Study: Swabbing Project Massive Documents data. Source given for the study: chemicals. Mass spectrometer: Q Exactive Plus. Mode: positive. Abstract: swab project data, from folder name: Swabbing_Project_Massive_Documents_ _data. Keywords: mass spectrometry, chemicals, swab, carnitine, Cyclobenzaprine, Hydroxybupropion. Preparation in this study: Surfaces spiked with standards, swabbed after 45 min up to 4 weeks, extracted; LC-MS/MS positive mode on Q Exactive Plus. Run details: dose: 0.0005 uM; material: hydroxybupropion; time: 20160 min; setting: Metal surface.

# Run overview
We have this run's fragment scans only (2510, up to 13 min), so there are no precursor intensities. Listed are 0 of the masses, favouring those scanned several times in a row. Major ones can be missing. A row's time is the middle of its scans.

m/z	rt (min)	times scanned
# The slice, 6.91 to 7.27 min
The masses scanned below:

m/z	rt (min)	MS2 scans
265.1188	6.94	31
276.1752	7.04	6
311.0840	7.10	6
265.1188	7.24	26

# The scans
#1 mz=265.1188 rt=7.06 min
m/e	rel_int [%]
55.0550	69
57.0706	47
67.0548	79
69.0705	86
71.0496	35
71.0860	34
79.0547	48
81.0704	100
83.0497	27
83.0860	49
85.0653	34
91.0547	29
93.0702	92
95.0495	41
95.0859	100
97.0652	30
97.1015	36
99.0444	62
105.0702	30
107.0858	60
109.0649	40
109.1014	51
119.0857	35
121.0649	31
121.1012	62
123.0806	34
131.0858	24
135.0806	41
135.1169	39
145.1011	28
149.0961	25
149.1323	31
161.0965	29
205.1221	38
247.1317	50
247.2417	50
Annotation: The ion is C13H17N2O4+. This scan alone may not settle the call. Estimated probability 0.93.
Peaks: 55.0550: C4H7+; 57.0706: C4H9+; 67.0548: C5H7+; 69.0705: C5H9+; 71.0496: C4H7O+; 71.0860: C5H11+; 79.0547: C6H7+; 81.0704: C6H9+; 83.0497: C5H7O+; 83.0860: C6H11+; 85.0653: C5H9O+; 91.0547: C7H7+; 93.0702: C7H9+; 95.0495: C6H7O+; 95.0859: C7H11+; 97.0652: C6H9O+; 97.1015: C7H13+; 99.0444: C5H7O2+; 105.0702: C8H9+; 107.0858: C8H11+; 109.0649: C7H9O+; 109.1014: C8H13+; 119.0857: C9H11+; 121.0649: C8H9O+; 123.0806: C8H11O+; 131.0858: C10H11+; 135.0806: C9H11O+; 135.1169: C10H15+; 145.1011: C11H13+; 149.0961: C10H13O+; 149.1323: C11H17+; 161.0965: C11H13O+

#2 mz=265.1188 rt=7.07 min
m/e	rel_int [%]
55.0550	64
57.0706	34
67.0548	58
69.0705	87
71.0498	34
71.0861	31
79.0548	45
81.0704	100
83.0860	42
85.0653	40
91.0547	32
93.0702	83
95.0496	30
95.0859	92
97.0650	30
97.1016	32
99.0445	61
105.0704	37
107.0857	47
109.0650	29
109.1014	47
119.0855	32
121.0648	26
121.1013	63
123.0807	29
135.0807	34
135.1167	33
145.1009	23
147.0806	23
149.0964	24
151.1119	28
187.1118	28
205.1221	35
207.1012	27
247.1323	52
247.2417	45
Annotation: The ion is C13H17N2O4+. This scan alone may not settle the call. Estimated probability 0.93.
Peaks: 55.0550: C4H7+; 57.0706: C4H9+; 67.0548: C5H7+; 69.0705: C5H9+; 71.0498: C4H7O+; 71.0861: C5H11+; 79.0548: C6H7+; 81.0704: C6H9+; 83.0860: C6H11+; 85.0653: C5H9O+; 91.0547: C7H7+; 93.0702: C7H9+; 95.0496: C6H7O+; 95.0859: C7H11+; 97.0650: C6H9O+; 97.1016: C7H13+; 99.0445: C5H7O2+; 105.0704: C8H9+; 107.0857: C8H11+; 109.0650: C7H9O+; 109.1014: C8H13+; 119.0855: C9H11+; 121.0648: C8H9O+; 123.0807: C8H11O+; 135.0807: C9H11O+; 135.1167: C10H15+; 145.1009: C11H13+; 147.0806: C10H11O+; 149.0964: C10H13O+; 151.1119: C10H15O+; 207.1012: C12H15O3+ loss of CH2N2O

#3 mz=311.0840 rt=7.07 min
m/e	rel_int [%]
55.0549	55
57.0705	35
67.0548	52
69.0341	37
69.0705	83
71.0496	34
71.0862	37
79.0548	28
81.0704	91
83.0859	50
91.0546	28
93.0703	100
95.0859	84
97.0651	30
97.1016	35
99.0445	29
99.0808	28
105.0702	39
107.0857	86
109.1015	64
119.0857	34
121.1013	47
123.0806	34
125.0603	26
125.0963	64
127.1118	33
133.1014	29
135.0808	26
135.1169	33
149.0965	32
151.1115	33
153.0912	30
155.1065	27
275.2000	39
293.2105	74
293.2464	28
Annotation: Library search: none. Candidate ion formulas, none certain: C18H16O3P+ 0.40; C19H16ClO2+ 0.36. By mass alone: 119.0857 C9H11+, 109.1015 C8H13+, 107.0857 C8H11+, 105.0702 C8H9+, 97.1016 C7H13+, 95.0859 C7H11+, 93.0703 C7H9+, 91.0546 C7H7+, 83.0859 C6H11+, 81.0704 C6H9+, 79.0548 C6H7+, 71.0862 C5H11+, 69.0705 C5H9+, 69.0341 C4H5O+, 67.0548 C5H7+, 57.0705 C4H9+, 55.0549 C4H7+. Commonly read as 91.0546 (benzyl or tropylium), though other structures fit.

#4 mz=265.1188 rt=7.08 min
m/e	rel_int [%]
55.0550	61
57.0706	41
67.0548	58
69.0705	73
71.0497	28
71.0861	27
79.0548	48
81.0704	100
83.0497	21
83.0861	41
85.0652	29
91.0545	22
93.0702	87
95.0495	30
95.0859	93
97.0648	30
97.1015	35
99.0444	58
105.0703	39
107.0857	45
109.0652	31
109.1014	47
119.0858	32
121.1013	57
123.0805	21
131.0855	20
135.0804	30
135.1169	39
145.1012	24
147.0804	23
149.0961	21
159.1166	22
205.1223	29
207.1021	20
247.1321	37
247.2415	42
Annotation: The ion is C13H17N2O4+. This scan alone may not settle the call. Estimated probability 0.93.
Peaks: 55.0550: C4H7+; 57.0706: C4H9+; 67.0548: C5H7+; 69.0705: C5H9+; 71.0497: C4H7O+; 71.0861: C5H11+; 79.0548: C6H7+; 81.0704: C6H9+; 83.0497: C5H7O+; 83.0861: C6H11+; 85.0652: C5H9O+; 91.0545: C7H7+; 93.0702: C7H9+; 95.0495: C6H7O+; 95.0859: C7H11+; 97.0648: C6H9O+; 97.1015: C7H13+; 99.0444: C5H7O2+; 105.0703: C8H9+; 107.0857: C8H11+; 109.0652: C7H9O+; 109.1014: C8H13+; 119.0858: C9H11+; 123.0805: C8H11O+; 131.0855: C10H11+; 135.0804: C9H11O+; 135.1169: C10H15+; 145.1012: C11H13+; 147.0804: C10H11O+; 149.0961: C10H13O+; 159.1166: C12H15+; 207.1021: C12H15O3+ loss of CH2N2O

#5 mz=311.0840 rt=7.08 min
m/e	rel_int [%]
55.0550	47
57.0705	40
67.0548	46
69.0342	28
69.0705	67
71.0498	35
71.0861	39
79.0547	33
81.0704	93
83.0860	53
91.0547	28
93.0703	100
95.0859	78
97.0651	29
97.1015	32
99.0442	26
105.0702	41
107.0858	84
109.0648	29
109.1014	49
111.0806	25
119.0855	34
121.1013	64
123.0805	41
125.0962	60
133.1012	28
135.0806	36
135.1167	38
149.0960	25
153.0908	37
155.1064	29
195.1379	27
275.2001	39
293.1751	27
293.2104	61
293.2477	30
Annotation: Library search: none. Candidate ion formulas, none certain: C18H16O3P+ 0.41; C19H16ClO2+ 0.38. By mass alone: 119.0855 C9H11+, 109.1014 C8H13+, 107.0858 C8H11+, 105.0702 C8H9+, 97.1015 C7H13+, 95.0859 C7H11+, 93.0703 C7H9+, 91.0547 C7H7+, 83.0860 C6H11+, 81.0704 C6H9+, 79.0547 C6H7+, 71.0861 C5H11+, 71.0498 C4H7O+, 69.0705 C5H9+, 69.0342 C4H5O+, 67.0548 C5H7+, 57.0705 C4H9+, 55.0550 C4H7+. Commonly read as 91.0547 (benzyl or tropylium), though other structures fit.

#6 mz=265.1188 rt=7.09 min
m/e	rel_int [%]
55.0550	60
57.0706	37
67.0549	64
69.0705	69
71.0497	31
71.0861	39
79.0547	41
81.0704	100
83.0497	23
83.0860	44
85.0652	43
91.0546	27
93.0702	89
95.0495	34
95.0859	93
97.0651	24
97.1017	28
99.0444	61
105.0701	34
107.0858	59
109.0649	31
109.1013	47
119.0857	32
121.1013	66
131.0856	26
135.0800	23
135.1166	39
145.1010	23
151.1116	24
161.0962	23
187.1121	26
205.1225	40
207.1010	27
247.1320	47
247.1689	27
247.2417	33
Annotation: The ion is C13H17N2O4+. This scan alone may not settle the call. Estimated probability 0.93.
Peaks: 55.0550: C4H7+; 57.0706: C4H9+; 67.0549: C5H7+; 69.0705: C5H9+; 71.0497: C4H7O+; 71.0861: C5H11+; 79.0547: C6H7+; 81.0704: C6H9+; 83.0497: C5H7O+; 83.0860: C6H11+; 85.0652: C5H9O+; 91.0546: C7H7+; 93.0702: C7H9+; 95.0495: C6H7O+; 95.0859: C7H11+; 97.0651: C6H9O+; 97.1017: C7H13+; 99.0444: C5H7O2+; 105.0701: C8H9+; 107.0858: C8H11+; 109.0649: C7H9O+; 109.1013: C8H13+; 119.0857: C9H11+; 131.0856: C10H11+; 135.0800: C9H11O+; 135.1166: C10H15+; 145.1010: C11H13+; 151.1116: C10H15O+; 161.0962: C11H13O+; 207.1010: C12H15O3+ loss of CH2N2O

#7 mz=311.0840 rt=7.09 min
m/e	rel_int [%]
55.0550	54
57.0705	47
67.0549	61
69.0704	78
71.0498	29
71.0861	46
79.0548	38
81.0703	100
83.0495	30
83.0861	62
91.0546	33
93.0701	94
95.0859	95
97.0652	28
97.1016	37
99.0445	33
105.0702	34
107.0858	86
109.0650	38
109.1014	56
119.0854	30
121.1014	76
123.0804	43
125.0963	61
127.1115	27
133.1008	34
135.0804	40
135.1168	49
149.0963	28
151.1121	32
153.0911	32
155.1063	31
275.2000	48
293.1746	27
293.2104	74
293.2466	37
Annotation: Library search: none. Candidate ion formulas, none certain: C18H16O3P+ 0.41; C19H16ClO2+ 0.38. By mass alone: 119.0854 C9H11+, 109.1014 C8H13+, 107.0858 C8H11+, 105.0702 C8H9+, 97.1016 C7H13+, 95.0859 C7H11+, 93.0701 C7H9+, 91.0546 C7H7+, 83.0861 C6H11+, 81.0703 C6H9+, 79.0548 C6H7+, 71.0861 C5H11+, 71.0498 C4H7O+, 69.0704 C5H9+, 67.0549 C5H7+, 57.0705 C4H9+, 55.0550 C4H7+. Commonly read as 91.0546 (benzyl or tropylium), though other structures fit.

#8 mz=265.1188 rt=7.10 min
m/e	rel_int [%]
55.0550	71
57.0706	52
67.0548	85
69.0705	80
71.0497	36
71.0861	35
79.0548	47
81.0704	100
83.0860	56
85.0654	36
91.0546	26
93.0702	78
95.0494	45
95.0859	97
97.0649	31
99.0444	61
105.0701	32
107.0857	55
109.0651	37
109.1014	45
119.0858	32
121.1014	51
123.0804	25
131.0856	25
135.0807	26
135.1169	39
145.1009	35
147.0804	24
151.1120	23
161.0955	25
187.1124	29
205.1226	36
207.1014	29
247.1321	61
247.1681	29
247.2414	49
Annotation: The ion is C13H17N2O4+. This scan alone may not settle the call. Estimated probability 0.93.
Peaks: 55.0550: C4H7+; 57.0706: C4H9+; 67.0548: C5H7+; 69.0705: C5H9+; 71.0497: C4H7O+; 71.0861: C5H11+; 79.0548: C6H7+; 81.0704: C6H9+; 83.0860: C6H11+; 85.0654: C5H9O+; 91.0546: C7H7+; 93.0702: C7H9+; 95.0494: C6H7O+; 95.0859: C7H11+; 97.0649: C6H9O+; 99.0444: C5H7O2+; 105.0701: C8H9+; 107.0857: C8H11+; 109.0651: C7H9O+; 109.1014: C8H13+; 119.0858: C9H11+; 123.0804: C8H11O+; 131.0856: C10H11+; 135.0807: C9H11O+; 135.1169: C10H15+; 145.1009: C11H13+; 147.0804: C10H11O+; 151.1120: C10H15O+; 161.0955: C11H13O+; 207.1014: C12H15O3+ loss of CH2N2O

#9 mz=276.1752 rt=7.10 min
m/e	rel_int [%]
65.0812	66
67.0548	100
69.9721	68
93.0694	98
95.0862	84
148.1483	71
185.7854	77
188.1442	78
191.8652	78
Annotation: Tentative composition C20H22N+.

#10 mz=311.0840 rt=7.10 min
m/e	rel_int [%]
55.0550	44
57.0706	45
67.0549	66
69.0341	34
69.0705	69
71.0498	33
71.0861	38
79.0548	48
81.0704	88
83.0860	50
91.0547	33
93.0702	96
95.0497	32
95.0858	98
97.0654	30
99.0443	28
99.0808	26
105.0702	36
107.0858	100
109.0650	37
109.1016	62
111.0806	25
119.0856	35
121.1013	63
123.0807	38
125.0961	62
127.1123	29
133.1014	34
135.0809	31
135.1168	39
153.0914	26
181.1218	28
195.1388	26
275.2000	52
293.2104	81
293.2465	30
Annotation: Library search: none. Candidate ion formulas, none certain: C18H16O3P+ 0.37; C19H16ClO2+ 0.35. By mass alone: 119.0856 C9H11+, 109.1016 C8H13+, 107.0858 C8H11+, 105.0702 C8H9+, 97.0654 C6H9O+, 95.0858 C7H11+, 93.0702 C7H9+, 91.0547 C7H7+, 83.0860 C6H11+, 81.0704 C6H9+, 79.0548 C6H7+, 71.0861 C5H11+, 71.0498 C4H7O+, 69.0705 C5H9+, 69.0341 C4H5O+, 67.0549 C5H7+, 57.0706 C4H9+, 55.0550 C4H7+. Commonly read as 91.0547 (benzyl or tropylium), though other structures fit.

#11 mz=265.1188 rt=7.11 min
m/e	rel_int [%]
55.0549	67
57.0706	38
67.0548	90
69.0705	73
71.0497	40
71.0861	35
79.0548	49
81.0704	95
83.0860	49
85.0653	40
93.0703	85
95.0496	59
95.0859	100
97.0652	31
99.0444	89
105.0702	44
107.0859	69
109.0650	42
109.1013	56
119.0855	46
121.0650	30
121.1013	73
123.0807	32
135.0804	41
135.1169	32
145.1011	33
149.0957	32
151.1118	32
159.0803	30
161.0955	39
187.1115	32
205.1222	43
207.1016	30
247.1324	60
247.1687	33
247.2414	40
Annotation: The ion is C13H17N2O4+. This scan alone may not settle the call. Estimated probability 0.93.
Peaks: 55.0549: C4H7+; 57.0706: C4H9+; 67.0548: C5H7+; 69.0705: C5H9+; 71.0497: C4H7O+; 71.0861: C5H11+; 79.0548: C6H7+; 81.0704: C6H9+; 83.0860: C6H11+; 85.0653: C5H9O+; 93.0703: C7H9+; 95.0496: C6H7O+; 95.0859: C7H11+; 97.0652: C6H9O+; 99.0444: C5H7O2+; 105.0702: C8H9+; 107.0859: C8H11+; 109.0650: C7H9O+; 109.1013: C8H13+; 119.0855: C9H11+; 121.0650: C8H9O+; 123.0807: C8H11O+; 135.0804: C9H11O+; 135.1169: C10H15+; 145.1011: C11H13+; 149.0957: C10H13O+; 151.1118: C10H15O+; 159.0803: C11H11O+; 161.0955: C11H13O+; 207.1016: C12H15O3+ loss of CH2N2O

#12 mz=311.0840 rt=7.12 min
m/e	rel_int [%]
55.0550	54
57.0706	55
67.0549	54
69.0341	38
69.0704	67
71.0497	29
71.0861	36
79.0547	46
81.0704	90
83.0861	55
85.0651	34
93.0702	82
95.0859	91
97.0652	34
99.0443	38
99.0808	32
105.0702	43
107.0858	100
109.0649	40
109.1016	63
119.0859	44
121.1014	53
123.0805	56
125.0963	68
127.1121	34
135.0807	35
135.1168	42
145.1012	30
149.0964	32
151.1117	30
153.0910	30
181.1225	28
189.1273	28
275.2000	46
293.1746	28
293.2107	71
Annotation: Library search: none. Candidate ion formulas, none certain: C18H16O3P+ 0.41; C19H16ClO2+ 0.38. By mass alone: 145.1012 C11H13+, 119.0859 C9H11+, 109.1016 C8H13+, 107.0858 C8H11+, 105.0702 C8H9+, 95.0859 C7H11+, 93.0702 C7H9+, 83.0861 C6H11+, 81.0704 C6H9+, 79.0547 C6H7+, 71.0861 C5H11+, 69.0704 C5H9+, 69.0341 C4H5O+, 67.0549 C5H7+, 57.0706 C4H9+, 55.0550 C4H7+.

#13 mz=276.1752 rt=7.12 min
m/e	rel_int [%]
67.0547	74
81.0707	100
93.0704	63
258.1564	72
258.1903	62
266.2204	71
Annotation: The ion is C20H22N+. This scan alone may not settle the call. Estimated probability 0.95.
Peaks: 67.0547: C5H7+; 81.0707: C6H9+; 93.0704: C7H9+

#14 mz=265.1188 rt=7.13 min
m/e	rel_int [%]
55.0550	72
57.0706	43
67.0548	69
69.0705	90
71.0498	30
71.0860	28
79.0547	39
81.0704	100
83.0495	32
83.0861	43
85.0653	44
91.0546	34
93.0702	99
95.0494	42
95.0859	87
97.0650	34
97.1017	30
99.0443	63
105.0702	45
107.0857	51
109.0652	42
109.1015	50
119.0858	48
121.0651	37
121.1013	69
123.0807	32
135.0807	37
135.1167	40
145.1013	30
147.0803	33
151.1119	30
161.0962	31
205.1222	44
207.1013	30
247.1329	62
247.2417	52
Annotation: The ion is C13H17N2O4+. This scan alone may not settle the call. Estimated probability 0.93.
Peaks: 55.0550: C4H7+; 57.0706: C4H9+; 67.0548: C5H7+; 69.0705: C5H9+; 71.0498: C4H7O+; 71.0860: C5H11+; 79.0547: C6H7+; 81.0704: C6H9+; 83.0495: C5H7O+; 83.0861: C6H11+; 85.0653: C5H9O+; 91.0546: C7H7+; 93.0702: C7H9+; 95.0494: C6H7O+; 95.0859: C7H11+; 97.0650: C6H9O+; 97.1017: C7H13+; 99.0443: C5H7O2+; 105.0702: C8H9+; 107.0857: C8H11+; 109.0652: C7H9O+; 109.1015: C8H13+; 119.0858: C9H11+; 121.0651: C8H9O+; 123.0807: C8H11O+; 135.0807: C9H11O+; 135.1167: C10H15+; 145.1013: C11H13+; 147.0803: C10H11O+; 151.1119: C10H15O+; 161.0962: C11H13O+; 207.1013: C12H15O3+ loss of CH2N2O

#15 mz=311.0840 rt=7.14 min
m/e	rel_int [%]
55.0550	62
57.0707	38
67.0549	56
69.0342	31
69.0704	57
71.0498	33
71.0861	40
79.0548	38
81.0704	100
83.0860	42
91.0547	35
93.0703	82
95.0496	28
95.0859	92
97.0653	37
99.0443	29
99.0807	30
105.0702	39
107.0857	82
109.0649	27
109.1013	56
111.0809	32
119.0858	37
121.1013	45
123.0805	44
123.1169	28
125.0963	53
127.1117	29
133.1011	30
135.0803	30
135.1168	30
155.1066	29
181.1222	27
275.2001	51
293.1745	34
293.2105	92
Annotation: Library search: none. Formula: undetermined. By mass alone: 119.0858 C9H11+, 109.1013 C8H13+, 107.0857 C8H11+, 105.0702 C8H9+, 95.0859 C7H11+, 93.0703 C7H9+, 91.0547 C7H7+, 83.0860 C6H11+, 81.0704 C6H9+, 79.0548 C6H7+, 71.0861 C5H11+, 71.0498 C4H7O+, 69.0704 C5H9+, 69.0342 C4H5O+, 67.0549 C5H7+, 57.0707 C4H9+, 55.0550 C4H7+. Commonly read as 91.0547 (benzyl or tropylium), though other structures fit.

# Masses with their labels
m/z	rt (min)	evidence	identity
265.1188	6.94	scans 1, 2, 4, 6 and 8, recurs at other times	probably C13H17N2O4+ (perhaps background, or a peak's tail)
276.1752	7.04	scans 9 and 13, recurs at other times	tentatively C20H22N+ (perhaps background, or a peak's tail)
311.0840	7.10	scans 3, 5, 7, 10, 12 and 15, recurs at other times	unassigned (perhaps background, or a peak's tail)
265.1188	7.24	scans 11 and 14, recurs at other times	probably C13H17N2O4+ (perhaps background, or a peak's tail)